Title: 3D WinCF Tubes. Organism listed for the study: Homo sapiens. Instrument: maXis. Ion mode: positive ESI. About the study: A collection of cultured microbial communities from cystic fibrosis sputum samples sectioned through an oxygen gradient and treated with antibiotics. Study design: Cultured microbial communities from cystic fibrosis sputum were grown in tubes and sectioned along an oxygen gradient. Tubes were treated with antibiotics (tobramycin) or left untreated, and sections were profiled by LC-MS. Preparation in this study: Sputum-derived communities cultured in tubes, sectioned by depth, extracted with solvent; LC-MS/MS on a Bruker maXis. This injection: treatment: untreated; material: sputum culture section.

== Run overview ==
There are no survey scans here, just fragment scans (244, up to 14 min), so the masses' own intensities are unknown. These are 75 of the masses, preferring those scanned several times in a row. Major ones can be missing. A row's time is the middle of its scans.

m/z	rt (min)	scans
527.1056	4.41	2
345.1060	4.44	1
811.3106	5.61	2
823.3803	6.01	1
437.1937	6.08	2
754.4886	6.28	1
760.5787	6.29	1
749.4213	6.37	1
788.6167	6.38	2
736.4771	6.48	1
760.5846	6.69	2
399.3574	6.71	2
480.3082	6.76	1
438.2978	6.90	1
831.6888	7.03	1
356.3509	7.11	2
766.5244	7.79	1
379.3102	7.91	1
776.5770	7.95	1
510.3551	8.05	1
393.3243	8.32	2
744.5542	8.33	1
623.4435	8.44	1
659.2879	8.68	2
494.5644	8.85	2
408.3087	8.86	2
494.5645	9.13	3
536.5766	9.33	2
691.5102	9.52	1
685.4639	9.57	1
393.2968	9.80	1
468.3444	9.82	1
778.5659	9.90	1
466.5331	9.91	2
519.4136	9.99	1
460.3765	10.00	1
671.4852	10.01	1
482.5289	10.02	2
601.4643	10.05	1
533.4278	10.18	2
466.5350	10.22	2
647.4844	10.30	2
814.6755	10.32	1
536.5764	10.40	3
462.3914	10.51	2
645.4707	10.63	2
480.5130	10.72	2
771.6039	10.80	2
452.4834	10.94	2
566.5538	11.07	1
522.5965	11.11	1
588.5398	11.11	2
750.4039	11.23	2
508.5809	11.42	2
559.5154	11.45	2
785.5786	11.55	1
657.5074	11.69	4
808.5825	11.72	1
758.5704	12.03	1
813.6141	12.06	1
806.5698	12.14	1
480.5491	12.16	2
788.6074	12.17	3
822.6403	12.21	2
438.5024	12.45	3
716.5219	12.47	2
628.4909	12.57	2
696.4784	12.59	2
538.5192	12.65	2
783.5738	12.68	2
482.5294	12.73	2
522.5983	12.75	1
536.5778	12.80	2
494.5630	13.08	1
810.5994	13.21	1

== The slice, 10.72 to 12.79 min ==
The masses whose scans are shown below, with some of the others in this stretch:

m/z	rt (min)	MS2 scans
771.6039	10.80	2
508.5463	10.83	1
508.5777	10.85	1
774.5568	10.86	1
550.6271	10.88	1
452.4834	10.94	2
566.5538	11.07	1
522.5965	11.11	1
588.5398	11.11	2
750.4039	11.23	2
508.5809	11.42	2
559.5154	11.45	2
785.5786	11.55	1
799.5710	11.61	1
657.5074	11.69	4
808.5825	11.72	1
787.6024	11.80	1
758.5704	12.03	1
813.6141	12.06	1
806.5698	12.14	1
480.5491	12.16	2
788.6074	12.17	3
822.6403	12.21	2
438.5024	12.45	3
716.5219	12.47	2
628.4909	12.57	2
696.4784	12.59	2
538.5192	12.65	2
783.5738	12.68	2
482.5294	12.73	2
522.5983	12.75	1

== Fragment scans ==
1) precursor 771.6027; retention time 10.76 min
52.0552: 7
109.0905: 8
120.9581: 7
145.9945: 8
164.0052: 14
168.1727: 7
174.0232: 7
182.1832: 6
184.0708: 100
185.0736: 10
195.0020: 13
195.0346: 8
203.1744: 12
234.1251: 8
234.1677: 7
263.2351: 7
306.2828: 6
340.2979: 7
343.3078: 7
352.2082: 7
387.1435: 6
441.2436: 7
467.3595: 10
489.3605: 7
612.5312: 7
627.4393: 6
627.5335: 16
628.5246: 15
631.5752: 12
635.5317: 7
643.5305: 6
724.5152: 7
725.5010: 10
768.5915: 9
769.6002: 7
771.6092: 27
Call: Ion formula probably C43H84N2O7P+.
Peak assignments: 627.4393 C35H64O7P+ (C8H20N2 lost) | 612.5312 C40H70NO3+ | 343.3078 C23H39N2+ | 340.2979 C24H38N+ | 263.2351 C18H31O+ | 234.1677 C11H24NO4+ | 203.1744 C10H23N2O2+ | 168.1727 C11H22N+

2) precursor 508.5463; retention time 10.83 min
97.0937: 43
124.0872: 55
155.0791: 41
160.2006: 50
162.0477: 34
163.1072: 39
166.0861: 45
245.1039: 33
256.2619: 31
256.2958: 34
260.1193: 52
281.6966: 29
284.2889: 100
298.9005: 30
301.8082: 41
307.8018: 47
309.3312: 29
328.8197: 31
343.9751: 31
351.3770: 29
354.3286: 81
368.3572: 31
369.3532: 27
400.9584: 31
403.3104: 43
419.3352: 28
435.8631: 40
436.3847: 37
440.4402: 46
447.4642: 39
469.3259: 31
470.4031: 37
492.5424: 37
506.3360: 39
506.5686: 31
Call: Ion formula probably C34H70NO+. A better scan would help confirm this.

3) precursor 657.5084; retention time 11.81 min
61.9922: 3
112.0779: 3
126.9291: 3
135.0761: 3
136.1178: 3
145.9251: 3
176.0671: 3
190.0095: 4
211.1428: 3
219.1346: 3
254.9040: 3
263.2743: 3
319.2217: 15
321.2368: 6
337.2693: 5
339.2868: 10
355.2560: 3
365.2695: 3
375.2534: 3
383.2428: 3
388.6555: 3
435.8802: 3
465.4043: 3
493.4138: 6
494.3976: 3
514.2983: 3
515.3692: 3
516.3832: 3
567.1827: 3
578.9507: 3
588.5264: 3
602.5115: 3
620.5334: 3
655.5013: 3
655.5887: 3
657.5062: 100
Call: Ion formula probably C39H70NaO6+. This ion alone may not settle the call.

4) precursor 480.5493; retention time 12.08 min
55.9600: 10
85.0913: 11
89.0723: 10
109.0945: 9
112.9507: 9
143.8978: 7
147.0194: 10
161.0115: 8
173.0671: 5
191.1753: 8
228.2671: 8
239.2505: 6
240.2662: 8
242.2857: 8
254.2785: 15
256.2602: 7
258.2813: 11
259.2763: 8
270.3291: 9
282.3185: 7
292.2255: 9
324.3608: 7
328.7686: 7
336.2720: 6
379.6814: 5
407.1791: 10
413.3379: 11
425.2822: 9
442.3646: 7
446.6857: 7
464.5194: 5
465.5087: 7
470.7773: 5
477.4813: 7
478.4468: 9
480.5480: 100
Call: Ion formula probably C33H70N+. A better scan would help confirm this.

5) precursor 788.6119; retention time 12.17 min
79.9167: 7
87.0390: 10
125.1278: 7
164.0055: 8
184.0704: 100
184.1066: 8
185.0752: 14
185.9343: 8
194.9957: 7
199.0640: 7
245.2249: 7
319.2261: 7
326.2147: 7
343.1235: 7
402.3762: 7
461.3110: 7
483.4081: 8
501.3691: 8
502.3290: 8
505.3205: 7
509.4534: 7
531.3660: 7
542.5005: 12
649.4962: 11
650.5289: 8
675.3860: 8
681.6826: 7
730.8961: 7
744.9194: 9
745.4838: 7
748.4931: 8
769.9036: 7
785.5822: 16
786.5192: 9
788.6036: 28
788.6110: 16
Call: Ion formula probably C44H87NO8P+.

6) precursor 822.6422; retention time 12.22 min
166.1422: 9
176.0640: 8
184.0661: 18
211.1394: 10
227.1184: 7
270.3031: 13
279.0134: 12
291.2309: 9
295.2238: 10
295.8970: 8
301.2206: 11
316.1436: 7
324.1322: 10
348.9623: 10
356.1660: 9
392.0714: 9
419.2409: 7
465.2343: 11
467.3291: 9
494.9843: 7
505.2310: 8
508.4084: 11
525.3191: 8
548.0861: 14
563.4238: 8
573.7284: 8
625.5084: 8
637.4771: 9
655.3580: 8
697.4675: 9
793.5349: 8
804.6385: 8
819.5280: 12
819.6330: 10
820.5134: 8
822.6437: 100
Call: The ion is C46H89NNaO9+. This ion alone may not settle the call.

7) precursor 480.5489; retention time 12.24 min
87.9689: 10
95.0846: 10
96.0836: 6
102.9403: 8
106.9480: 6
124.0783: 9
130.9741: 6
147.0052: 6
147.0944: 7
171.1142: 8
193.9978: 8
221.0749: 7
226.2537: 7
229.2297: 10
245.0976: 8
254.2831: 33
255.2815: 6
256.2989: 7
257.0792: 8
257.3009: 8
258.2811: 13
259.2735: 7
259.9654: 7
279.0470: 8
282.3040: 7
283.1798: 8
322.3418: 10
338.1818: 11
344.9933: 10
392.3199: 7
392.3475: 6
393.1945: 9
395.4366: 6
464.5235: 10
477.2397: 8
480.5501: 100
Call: Ion formula probably C33H70N+. A better scan would help confirm this.

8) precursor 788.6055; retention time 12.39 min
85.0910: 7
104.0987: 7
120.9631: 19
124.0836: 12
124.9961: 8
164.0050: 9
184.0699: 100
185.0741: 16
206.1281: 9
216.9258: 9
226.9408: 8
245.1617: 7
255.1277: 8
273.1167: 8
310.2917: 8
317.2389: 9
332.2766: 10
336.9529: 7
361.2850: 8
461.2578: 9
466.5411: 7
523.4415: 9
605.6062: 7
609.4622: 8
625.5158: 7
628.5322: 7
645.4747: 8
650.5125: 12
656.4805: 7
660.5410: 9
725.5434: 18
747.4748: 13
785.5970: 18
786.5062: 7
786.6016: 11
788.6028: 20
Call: Ion formula probably C44H85NO8P+. What was isolated is the M+2 isotope of that ion.

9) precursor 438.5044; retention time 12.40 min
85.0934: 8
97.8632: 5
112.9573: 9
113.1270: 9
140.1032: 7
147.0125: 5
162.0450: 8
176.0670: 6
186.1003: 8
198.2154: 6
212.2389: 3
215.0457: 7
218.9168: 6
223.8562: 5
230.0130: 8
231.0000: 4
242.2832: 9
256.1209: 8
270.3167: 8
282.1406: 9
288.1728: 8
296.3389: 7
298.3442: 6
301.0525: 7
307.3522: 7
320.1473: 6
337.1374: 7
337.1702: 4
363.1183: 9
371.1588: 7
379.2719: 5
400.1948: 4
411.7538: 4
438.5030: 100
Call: Ion formula probably C30H64N+. A better scan would help confirm this.

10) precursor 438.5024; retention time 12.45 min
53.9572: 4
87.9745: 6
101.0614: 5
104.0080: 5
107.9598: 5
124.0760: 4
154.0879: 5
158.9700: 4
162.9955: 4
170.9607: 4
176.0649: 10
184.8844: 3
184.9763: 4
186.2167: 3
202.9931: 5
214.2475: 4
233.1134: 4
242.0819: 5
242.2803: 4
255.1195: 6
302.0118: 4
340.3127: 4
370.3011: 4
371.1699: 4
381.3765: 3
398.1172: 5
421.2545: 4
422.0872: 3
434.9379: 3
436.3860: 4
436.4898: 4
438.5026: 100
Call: Ion formula probably C30H64N+. A better scan would help confirm this.

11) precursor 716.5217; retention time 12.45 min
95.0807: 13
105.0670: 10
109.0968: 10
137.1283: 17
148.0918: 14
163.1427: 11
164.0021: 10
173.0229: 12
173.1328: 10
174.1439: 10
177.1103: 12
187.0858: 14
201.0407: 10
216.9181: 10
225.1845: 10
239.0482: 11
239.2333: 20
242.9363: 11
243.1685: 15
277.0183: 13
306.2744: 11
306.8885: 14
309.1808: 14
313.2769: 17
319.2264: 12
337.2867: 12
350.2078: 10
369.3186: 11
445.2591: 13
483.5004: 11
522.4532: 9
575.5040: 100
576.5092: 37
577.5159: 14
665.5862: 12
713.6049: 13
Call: phosphatidylethanolamine; PE 34:2; C39H74NO8P; [M+H]+.
Peak assignments: 577.5159 C37H69O4+ (C2H6NO4P lost) | 575.5040 C37H67O4+ (C2H8NO4P lost) | 522.4532 C32H60NO4+ (C7H15O4P lost) | 319.2264 C20H31O3+ | 309.1808 C14H30O5P+ | 225.1845 C14H25O2+ | 173.1328 C13H17+

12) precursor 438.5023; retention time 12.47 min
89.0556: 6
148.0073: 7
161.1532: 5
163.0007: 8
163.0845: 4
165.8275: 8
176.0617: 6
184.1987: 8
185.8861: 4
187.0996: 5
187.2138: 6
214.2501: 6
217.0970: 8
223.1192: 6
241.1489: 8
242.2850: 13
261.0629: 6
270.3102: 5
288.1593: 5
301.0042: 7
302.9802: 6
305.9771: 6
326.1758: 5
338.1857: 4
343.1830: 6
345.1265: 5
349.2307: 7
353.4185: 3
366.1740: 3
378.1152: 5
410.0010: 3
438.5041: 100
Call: Ion formula probably C30H64N+.

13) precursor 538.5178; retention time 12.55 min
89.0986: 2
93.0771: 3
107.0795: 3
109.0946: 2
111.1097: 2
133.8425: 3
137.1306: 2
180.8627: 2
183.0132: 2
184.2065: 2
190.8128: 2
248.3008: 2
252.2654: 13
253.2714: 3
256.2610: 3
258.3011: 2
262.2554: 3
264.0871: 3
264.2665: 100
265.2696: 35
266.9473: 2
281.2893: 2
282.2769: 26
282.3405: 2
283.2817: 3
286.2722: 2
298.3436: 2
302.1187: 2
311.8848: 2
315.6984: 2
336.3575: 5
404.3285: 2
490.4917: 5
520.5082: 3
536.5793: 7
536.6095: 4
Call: Cer 18:1;O2/16:0, C34H67NO3, [M+H]+; ceramide by its class-specific fragments.
Peak assignments: 282.2769 C18H36NO+ | 264.2665 C18H34N+

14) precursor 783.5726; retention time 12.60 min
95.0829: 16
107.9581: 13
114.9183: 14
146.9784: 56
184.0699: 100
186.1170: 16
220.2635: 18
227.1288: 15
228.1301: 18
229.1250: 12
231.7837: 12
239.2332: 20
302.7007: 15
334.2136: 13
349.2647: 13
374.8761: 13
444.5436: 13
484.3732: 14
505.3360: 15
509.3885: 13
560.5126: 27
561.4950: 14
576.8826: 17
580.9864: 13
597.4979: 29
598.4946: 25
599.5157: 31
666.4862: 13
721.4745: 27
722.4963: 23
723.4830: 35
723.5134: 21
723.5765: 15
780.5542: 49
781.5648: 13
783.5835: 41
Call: Ion formula probably C42H82NNaO8P+. What was isolated is the M+1 isotope of that ion.

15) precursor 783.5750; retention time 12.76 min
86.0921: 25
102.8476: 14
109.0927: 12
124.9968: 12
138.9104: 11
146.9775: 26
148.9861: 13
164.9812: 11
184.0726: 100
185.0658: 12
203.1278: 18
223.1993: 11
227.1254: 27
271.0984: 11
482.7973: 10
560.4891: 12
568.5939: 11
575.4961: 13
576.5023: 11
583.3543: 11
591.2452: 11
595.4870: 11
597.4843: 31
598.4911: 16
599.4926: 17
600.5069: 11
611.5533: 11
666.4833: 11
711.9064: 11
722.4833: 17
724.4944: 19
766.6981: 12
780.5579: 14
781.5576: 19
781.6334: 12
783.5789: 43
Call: A weak lead: PC 36:4, C44H80NO8P, [M+H]+. What was isolated is the M+1 isotope of that ion. Confidence 0.64.

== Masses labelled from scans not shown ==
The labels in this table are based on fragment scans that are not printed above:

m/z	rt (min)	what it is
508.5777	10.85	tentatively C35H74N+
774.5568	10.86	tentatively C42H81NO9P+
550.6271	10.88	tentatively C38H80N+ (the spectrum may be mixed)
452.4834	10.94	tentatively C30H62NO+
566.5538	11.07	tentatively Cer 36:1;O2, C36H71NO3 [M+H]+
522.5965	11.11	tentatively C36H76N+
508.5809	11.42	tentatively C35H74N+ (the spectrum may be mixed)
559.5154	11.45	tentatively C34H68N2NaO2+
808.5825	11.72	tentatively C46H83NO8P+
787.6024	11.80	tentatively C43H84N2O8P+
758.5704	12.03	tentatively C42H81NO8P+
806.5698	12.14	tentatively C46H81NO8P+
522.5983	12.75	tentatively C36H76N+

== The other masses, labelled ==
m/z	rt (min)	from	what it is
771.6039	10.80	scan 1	tentatively C43H84N2O7P+
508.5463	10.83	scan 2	tentatively C34H70NO+
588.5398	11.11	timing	probably [M+Na]+ of the molecule that gives 566.5538 (tentatively Cer 36:1;O2)
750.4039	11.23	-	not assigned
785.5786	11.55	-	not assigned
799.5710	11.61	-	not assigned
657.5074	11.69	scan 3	tentatively C39H70NaO6+
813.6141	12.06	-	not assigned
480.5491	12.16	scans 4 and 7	tentatively C33H70N+
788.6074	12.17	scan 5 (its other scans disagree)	tentatively C44H87NO8P+
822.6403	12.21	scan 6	probably C46H89NNaO9+
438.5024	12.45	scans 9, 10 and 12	tentatively C30H64N+
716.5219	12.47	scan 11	PE 34:2, C39H74NO8P [M+H]+
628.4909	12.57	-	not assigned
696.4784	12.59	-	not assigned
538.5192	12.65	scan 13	Cer 18:1;O2/16:0, C34H67NO3 [M+H]+
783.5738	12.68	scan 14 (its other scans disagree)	perhaps an isotope peak of C42H82NNaO8P+
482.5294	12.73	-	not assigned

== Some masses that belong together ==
- At 11.07 min, 2 masses probably come from one molecule, tentatively Cer 36:1;O2 (C36H71NO3): 566.5538 [M+H]+ and 588.5398 [M+Na]+.